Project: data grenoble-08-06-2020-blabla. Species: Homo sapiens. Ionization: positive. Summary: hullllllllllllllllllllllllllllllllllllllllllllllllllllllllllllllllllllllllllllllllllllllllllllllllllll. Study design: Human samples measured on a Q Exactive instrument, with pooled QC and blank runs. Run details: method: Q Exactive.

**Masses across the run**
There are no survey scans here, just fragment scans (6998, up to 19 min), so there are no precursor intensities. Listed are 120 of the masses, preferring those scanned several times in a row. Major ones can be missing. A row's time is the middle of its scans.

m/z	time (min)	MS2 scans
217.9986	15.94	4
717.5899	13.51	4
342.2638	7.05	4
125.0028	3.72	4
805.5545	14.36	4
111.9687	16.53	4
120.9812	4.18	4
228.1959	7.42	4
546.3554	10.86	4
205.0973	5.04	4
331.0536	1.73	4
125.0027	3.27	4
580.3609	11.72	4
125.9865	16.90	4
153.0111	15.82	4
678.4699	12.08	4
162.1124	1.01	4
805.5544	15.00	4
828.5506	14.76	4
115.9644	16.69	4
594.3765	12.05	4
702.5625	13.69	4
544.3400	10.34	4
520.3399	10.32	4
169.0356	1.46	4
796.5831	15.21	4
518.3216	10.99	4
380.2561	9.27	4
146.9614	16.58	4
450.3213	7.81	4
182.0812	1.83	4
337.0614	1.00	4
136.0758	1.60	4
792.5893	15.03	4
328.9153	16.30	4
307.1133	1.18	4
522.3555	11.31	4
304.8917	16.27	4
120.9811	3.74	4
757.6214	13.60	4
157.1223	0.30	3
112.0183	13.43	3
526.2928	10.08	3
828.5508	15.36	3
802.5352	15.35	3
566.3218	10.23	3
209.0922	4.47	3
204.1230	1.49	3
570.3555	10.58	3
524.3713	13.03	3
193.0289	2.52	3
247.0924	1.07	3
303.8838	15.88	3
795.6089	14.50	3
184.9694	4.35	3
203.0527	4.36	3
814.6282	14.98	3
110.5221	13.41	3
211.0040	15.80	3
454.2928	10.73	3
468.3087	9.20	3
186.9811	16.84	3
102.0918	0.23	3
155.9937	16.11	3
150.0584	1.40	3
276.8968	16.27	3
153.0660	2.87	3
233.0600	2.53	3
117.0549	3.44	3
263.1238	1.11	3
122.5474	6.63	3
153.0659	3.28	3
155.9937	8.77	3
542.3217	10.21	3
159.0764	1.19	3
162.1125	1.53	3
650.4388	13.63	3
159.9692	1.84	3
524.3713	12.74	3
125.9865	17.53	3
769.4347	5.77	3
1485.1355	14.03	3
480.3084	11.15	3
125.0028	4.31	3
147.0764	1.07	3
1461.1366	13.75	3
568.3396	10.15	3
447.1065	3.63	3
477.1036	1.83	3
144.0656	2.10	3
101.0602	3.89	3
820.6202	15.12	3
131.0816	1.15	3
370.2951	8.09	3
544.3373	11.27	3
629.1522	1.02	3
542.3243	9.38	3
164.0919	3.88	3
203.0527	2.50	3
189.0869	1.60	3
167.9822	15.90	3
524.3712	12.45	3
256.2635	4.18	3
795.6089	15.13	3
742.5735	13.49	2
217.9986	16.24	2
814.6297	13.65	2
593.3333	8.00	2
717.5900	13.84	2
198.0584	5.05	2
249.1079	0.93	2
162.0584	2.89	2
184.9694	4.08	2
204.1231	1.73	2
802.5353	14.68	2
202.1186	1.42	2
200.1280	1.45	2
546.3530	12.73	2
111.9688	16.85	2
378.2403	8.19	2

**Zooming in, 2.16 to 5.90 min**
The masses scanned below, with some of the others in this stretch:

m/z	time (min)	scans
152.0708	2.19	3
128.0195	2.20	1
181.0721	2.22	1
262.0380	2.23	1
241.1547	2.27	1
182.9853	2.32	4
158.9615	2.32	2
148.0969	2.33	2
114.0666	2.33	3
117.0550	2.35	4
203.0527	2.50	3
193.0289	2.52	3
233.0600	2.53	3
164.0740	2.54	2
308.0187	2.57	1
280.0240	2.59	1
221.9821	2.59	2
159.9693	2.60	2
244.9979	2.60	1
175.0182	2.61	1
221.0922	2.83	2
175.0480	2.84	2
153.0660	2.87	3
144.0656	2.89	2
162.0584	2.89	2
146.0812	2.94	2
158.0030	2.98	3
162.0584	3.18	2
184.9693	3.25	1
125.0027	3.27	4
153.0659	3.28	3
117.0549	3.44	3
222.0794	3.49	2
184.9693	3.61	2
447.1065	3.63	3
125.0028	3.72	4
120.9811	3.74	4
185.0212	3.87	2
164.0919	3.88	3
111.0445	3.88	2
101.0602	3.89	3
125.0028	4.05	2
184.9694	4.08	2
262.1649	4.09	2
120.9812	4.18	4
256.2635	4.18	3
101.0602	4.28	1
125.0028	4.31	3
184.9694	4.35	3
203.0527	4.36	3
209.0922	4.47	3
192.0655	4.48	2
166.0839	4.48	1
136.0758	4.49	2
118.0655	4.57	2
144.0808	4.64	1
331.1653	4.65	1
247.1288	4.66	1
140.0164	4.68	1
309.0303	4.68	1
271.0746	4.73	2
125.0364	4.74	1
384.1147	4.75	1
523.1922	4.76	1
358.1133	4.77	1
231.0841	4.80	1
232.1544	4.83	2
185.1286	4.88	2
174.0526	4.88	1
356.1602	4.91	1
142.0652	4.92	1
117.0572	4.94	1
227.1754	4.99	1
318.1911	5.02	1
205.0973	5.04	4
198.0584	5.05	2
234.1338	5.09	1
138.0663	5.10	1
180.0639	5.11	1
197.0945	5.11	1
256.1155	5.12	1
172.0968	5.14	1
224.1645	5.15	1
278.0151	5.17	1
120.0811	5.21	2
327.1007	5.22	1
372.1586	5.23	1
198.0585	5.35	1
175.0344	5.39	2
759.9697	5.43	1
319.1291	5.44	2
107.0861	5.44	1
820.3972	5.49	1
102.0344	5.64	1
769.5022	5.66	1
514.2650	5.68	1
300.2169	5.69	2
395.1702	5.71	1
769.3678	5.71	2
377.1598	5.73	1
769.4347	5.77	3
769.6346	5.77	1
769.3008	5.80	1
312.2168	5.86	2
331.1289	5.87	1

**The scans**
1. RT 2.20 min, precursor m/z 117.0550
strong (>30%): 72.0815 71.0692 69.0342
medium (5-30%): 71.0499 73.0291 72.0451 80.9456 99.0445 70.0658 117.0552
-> Losses from the precursor: H2O to 99.0445, CH2O2 to 71.0499. Low-mass fragments fit 99.0445 C5H7O2+, 73.0291 C3H5O2+, 72.0451 C3H6NO+, 71.0499 C4H7O+, 69.0342 C4H5O+.

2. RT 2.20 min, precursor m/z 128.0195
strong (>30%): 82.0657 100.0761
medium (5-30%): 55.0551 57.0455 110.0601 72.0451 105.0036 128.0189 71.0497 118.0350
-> Not annotated.

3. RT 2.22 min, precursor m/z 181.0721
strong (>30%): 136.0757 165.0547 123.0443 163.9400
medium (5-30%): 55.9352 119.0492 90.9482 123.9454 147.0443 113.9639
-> Tentative composition C7H9N4O2+. This ion alone may not settle the call.

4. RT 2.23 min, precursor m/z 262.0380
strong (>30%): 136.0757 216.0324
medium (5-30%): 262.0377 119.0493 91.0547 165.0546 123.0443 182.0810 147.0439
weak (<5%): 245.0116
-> Losses from the precursor: CH2O2 to 216.0324. [M+H]+ of C9H11NO6S, probably tyrosine O-sulfate, NC(Cc1ccc(OS(=O)(=O)O)cc1)C(=O)O. Class: Carboxylic acids and derivatives.
Chance of each structure for C9H11NO6S [M+H]+: tyrosine O-sulfate, NC(Cc1ccc(OS(=O)(=O)O)cc1)C(=O)O: 0.77; something else: 0.23

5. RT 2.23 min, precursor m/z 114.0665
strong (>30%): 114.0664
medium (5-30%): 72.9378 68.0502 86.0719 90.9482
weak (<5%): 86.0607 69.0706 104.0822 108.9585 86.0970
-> Losses from the precursor: CO to 86.0719. Tentative composition C4H8N3O+.

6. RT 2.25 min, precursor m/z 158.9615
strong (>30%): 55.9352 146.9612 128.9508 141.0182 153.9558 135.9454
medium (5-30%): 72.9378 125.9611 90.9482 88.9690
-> Reads as salt cluster ion.

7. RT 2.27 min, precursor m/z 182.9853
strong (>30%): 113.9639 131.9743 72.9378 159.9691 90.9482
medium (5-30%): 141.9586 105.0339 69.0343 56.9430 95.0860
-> Reads as inorganic or metal-containing ion. A better scan would help confirm this.

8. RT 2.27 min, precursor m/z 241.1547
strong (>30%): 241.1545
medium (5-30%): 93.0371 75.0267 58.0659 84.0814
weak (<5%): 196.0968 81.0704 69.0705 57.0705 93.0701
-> Losses from the precursor: C2H7N to 196.0968. Tentative composition C12H21N2O3+. This spectrum alone may not be enough to confirm it.

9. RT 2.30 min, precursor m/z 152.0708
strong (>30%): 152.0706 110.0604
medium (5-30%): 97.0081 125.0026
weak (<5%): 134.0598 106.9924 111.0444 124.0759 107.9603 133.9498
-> Losses from the precursor: C2H2O to 110.0604. Tentatively Acetaminophen, CC(=O)Nc1ccc(O)cc1 (C8H9NO2, [M+H]+).
Chance of each structure for C8H9NO2 [M+H]+: Acetaminophen, CC(=O)Nc1ccc(O)cc1: 0.70; something else: 0.30

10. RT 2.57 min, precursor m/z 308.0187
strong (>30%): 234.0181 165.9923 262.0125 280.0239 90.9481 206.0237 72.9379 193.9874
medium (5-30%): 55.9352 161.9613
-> Reads as iron adduct ion (FeC10H15NO5Na+).

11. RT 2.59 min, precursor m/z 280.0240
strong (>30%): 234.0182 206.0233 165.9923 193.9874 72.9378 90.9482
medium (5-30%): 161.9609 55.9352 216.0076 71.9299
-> Reads as iron adduct ion (FeC9H15NO4Na+).

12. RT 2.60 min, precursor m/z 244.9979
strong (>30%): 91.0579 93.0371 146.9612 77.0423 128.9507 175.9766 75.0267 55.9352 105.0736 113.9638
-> Reads as inorganic or metal-containing ion.

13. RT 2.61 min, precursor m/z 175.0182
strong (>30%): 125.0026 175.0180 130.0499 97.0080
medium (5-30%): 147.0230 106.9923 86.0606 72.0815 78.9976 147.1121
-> Losses from the precursor: CO to 147.0230.

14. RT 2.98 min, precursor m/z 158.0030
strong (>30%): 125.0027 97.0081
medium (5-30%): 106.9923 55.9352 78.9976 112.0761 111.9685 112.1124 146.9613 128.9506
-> No confident match or formula.

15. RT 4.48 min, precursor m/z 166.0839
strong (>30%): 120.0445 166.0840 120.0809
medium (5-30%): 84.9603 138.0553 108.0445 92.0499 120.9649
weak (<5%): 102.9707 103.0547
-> The ion is C7H13NNaO2+. This ion alone may not settle the call. Much of the strong signal is not assigned to this ion.

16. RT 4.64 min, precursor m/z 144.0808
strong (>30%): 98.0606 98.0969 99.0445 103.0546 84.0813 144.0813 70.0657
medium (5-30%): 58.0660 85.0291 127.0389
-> Tentative composition C10H10N+. This ion alone may not settle the call.

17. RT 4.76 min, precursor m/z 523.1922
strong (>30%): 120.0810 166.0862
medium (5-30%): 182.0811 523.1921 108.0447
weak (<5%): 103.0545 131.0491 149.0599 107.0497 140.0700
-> Low-mass fragments fit 120.0810 C8H10N+, 108.0447 C6H6NO+. Possible markers: 120.0810 (phenylalanine immonium).

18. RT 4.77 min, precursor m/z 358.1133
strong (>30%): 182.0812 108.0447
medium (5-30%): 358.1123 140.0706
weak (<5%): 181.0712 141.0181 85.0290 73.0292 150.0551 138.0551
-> Losses from the precursor: C6H8O6 to 182.0812. [M+H]+ of C15H19NO9; a weak lead is COc1cc(NC(C)=O)ccc1OC1OC(C(=O)O)C(O)C(O)C1O or something close to it.

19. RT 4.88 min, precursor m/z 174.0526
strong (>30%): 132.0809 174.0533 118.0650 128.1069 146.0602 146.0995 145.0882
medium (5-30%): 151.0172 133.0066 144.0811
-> Tentative composition C8H9NNaO2+. This ion alone may not settle the call.

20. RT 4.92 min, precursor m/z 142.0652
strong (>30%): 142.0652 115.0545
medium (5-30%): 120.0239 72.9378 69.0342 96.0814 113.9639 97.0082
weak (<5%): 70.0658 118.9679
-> Losses from the precursor: HCN to 115.0545. Tentative composition C10H8N+. Possibly formed in the source.

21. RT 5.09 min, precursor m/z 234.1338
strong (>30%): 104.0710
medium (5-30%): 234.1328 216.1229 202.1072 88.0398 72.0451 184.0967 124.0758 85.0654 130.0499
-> Losses from the precursor: H2O to 216.1229. Tentatively Methyl pantothenate, COC(=O)CCNC(=O)C(O)C(C)(C)CO (C10H19NO5, [M+H]+).
Chance of each structure for C10H19NO5 [M+H]+: Methyl pantothenate, COC(=O)CCNC(=O)C(O)C(C)(C)CO: 0.65; something else: 0.35

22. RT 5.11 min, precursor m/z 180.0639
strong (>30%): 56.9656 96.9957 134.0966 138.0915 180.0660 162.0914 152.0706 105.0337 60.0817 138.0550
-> Losses from the precursor: CO to 152.0706, C2H2O to 138.0550. Low-mass fragments fit 138.0550 C7H8NO2+.

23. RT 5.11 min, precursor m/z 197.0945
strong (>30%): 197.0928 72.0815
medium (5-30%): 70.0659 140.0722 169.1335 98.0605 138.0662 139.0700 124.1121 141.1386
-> Low-mass fragments fit 98.0605 C5H8NO+, 72.0815 C4H10N+, 70.0659 C4H8N+. Possible markers: 70.0659 (proline immonium).

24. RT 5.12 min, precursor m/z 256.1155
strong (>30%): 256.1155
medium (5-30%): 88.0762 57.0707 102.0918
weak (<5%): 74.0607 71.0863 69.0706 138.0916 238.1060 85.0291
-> Appears at about the same time as scan 21, and the two masses fit one molecule, C10H19NO5, as [M+H]+ there and [M+Na]+ here. Losses from the precursor: H2O to 238.1060. Tentatively Methyl pantothenate, COC(=O)CCNC(=O)C(O)C(C)(C)CO (C10H19NO5, [M+Na]+). This ion alone may not settle the call.

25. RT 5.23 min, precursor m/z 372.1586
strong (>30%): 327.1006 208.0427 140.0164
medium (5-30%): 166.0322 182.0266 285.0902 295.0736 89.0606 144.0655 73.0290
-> Tentative composition C16H26N3O5S+.

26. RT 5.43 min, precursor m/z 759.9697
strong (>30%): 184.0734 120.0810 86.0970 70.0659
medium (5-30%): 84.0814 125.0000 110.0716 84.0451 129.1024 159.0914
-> Low-mass fragments fit 120.0810 C8H10N+, 110.0716 C5H8N3+, 86.0970 C5H12N+, 84.0814 C5H10N+, 70.0659 C4H8N+. Possible markers: 120.0810 (phenylalanine immonium), 110.0716 (histidine immonium), 84.0814 (lysine or pipecolate immonium).

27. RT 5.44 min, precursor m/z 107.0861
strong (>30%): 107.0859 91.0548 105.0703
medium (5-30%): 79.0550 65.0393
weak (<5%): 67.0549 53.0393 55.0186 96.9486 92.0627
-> Losses from the precursor: C2H4 to 79.0550, C3H6 to 65.0393. Low-mass fragments fit 105.0703 C8H9+, 91.0548 C7H7+, 79.0550 C6H7+, 65.0393 C5H5+. Possible markers: 91.0548 (benzyl or tropylium).

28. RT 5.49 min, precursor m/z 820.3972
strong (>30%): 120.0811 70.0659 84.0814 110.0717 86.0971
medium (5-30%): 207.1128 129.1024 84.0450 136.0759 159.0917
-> Low-mass fragments fit 120.0811 C8H10N+, 110.0717 C5H8N3+, 86.0971 C5H12N+, 84.0814 C5H10N+, 70.0659 C4H8N+. Possible markers: 120.0811 (phenylalanine immonium), 110.0717 (histidine immonium), 86.0971 (leucine or isoleucine immonium).

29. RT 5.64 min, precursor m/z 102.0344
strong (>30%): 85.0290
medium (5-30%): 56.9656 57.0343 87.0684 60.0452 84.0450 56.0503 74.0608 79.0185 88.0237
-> No confident match or formula.

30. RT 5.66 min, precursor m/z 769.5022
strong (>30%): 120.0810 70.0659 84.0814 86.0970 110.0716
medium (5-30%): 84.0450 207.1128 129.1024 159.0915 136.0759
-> Low-mass fragments fit 120.0810 C8H10N+, 110.0716 C5H8N3+, 86.0970 C5H12N+, 84.0814 C5H10N+, 70.0659 C4H8N+. Possible markers: 120.0810 (phenylalanine immonium), 110.0716 (histidine immonium), 86.0970 (leucine or isoleucine immonium).

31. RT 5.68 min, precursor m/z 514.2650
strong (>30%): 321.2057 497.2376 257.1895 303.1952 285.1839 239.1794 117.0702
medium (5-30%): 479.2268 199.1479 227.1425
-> Likely formula C25H36O10 ([M+NH4]+, ion C25H40NO10+).

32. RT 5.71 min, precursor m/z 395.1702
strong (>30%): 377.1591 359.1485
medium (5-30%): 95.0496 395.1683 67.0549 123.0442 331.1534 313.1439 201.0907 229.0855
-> Likely formula C20H26O8 ([M+H]+, ion C20H27O8+).

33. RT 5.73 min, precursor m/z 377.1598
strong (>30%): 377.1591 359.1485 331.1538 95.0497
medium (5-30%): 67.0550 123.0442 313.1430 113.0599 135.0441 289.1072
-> Appears at about the same time as scan 32, and together they fit one molecule, C20H26O8, as [M+H]+ there and [M+H-H2O]+ here. The ion is then C20H25O7+.

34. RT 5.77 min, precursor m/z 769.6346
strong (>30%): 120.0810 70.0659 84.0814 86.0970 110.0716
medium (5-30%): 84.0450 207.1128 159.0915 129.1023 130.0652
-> Low-mass fragments fit 120.0810 C8H10N+, 110.0716 C5H8N3+, 86.0970 C5H12N+, 84.0814 C5H10N+, 70.0659 C4H8N+. Possible markers: 120.0810 (phenylalanine immonium), 110.0716 (histidine immonium), 86.0970 (leucine or isoleucine immonium).

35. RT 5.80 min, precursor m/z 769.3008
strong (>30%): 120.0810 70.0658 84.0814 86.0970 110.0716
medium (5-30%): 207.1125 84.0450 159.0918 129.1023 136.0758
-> Low-mass fragments fit 120.0810 C8H10N+, 110.0716 C5H8N3+, 86.0970 C5H12N+, 84.0814 C5H10N+, 70.0658 C4H8N+. Possible markers: 120.0810 (phenylalanine immonium), 110.0716 (histidine immonium), 84.0814 (lysine or pipecolate immonium).

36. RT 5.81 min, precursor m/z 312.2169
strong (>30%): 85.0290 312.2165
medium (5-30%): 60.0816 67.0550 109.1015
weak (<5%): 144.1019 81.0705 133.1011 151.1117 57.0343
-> The ion is C17H30NO4+. Class: Fatty Acyls.

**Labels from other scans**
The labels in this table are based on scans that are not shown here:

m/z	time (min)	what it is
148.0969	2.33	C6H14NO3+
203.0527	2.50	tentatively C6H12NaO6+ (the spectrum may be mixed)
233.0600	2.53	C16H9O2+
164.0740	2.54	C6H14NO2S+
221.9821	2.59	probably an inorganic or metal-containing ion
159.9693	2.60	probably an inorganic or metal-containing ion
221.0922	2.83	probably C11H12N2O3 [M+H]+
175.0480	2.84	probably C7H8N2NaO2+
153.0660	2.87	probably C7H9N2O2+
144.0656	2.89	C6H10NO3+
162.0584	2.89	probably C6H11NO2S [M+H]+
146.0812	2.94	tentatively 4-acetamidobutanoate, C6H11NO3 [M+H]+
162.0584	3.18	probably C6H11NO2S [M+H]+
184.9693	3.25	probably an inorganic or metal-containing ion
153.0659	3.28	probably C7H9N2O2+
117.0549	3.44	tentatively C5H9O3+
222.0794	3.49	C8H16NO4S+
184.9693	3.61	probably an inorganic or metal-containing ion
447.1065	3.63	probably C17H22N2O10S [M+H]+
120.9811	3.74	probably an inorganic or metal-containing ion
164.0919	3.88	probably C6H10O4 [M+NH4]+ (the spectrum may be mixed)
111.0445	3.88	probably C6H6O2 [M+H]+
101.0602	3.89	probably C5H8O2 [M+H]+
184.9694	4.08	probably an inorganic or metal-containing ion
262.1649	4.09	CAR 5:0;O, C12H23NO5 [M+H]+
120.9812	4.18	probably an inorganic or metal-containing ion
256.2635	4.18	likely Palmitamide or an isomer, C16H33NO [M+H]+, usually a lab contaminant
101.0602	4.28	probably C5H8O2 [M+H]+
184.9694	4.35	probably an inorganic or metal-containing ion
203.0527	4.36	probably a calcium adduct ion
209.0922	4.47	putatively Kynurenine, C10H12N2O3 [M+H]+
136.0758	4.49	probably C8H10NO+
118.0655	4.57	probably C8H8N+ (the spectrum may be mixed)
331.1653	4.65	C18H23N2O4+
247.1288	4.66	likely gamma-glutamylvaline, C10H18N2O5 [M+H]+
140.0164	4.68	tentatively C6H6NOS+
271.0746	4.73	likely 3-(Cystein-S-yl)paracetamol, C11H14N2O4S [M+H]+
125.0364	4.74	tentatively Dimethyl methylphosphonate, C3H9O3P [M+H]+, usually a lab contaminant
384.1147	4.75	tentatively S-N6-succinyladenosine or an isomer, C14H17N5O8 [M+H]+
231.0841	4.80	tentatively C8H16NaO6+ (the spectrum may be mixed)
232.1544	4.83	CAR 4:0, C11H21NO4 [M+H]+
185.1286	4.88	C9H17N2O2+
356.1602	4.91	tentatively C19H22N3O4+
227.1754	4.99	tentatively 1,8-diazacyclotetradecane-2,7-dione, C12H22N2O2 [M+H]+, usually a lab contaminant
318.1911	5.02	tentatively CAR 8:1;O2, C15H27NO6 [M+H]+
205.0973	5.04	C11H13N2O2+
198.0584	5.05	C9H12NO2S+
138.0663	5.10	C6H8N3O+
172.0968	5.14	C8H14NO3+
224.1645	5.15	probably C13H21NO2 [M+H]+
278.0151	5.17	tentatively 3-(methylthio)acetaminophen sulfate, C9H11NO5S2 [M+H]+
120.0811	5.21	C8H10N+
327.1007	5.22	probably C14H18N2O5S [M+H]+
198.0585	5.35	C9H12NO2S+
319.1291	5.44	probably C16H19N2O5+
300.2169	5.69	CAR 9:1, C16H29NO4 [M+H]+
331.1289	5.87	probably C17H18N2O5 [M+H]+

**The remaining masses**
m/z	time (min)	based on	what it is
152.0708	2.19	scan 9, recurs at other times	tentatively Acetaminophen, C8H9NO2 [M+H]+ (perhaps background, or a peak's tail)
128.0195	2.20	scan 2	unlabelled
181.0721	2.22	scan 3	tentatively C7H9N4O2+
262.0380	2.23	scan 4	likely tyrosine O-sulfate, C9H11NO6S [M+H]+
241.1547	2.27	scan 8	tentatively C12H21N2O3+
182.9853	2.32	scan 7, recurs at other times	probably an inorganic or metal-containing ion (perhaps background, or a peak's tail)
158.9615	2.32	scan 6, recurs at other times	probably a salt cluster ion (perhaps background, or a peak's tail)
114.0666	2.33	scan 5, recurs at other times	tentatively C4H8N3O+ (perhaps background, or a peak's tail)
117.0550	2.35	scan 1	unlabelled
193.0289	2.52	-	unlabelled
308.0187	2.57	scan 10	probably an iron adduct ion
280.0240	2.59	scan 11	probably an iron adduct ion
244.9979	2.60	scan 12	probably an inorganic or metal-containing ion
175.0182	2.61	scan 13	unlabelled
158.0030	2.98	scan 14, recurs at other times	unlabelled (perhaps background, or a peak's tail)
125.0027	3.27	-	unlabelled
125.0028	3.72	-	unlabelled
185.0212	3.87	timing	probably [M+K]+ of the molecule that gives 164.0919 (C6H10O4)
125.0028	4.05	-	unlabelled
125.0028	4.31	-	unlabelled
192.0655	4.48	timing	probably [M+H-NH3]+ of the molecule that gives 209.0922 (putatively Kynurenine)
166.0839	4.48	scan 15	probably C7H13NNaO2+ (the spectrum may be mixed)
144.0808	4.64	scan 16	tentatively C10H10N+
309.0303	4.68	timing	probably [M+K]+ of the molecule that gives 271.0746 (likely 3-(Cystein-S-yl)paracetamol)
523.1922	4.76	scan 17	unlabelled
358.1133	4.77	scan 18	tentatively COc1cc(NC(C)=O)ccc1OC1OC(C(=O)O)C(O)C(O)C1O or an isomer, C15H19NO9 [M+H]+
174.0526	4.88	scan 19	tentatively C8H9NNaO2+
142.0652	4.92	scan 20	tentatively C10H8N+
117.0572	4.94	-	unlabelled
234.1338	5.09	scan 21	tentatively Methyl pantothenate, C10H19NO5 [M+H]+
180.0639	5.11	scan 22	unlabelled
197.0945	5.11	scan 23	unlabelled
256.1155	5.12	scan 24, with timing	probably [M+Na]+ of the molecule that gives 234.1338 (tentatively Methyl pantothenate)
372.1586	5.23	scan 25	tentatively C16H26N3O5S+
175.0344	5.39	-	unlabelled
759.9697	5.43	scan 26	unlabelled
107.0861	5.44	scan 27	unlabelled
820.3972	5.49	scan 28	unlabelled
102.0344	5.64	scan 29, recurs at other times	unlabelled (perhaps background, or a peak's tail)
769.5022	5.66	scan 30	unlabelled
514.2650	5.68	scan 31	probably C25H36O10 [M+NH4]+
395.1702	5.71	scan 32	probably C20H26O8 [M+H]+
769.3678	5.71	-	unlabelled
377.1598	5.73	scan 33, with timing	probably [M+H-H2O]+ of the molecule that gives 395.1702 (C20H26O8)
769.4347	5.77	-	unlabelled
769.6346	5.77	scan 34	unlabelled
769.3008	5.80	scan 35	unlabelled
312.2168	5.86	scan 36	C17H30NO4+

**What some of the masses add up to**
- At 3.88 min, 2 masses probably come from one molecule, C6H10O4: 164.0919 [M+NH4]+ and 185.0212 [M+K]+.
- At 4.47 min, 2 masses probably come from one molecule, putatively Kynurenine (C10H12N2O3): 209.0922 [M+H]+ and 192.0655 [M+H-NH3]+.
- At 4.73 min, 2 masses probably come from one molecule, likely 3-(Cystein-S-yl)paracetamol (C11H14N2O4S): 271.0746 [M+H]+ and 309.0303 [M+K]+.
- At 5.09 min, 2 masses probably come from one molecule, tentatively Methyl pantothenate (C10H19NO5): 234.1338 [M+H]+ and 256.1155 [M+Na]+.
- At 5.71 min, 2 masses probably come from one molecule, C20H26O8: 395.1702 [M+H]+ and 377.1598 [M+H-H2O]+.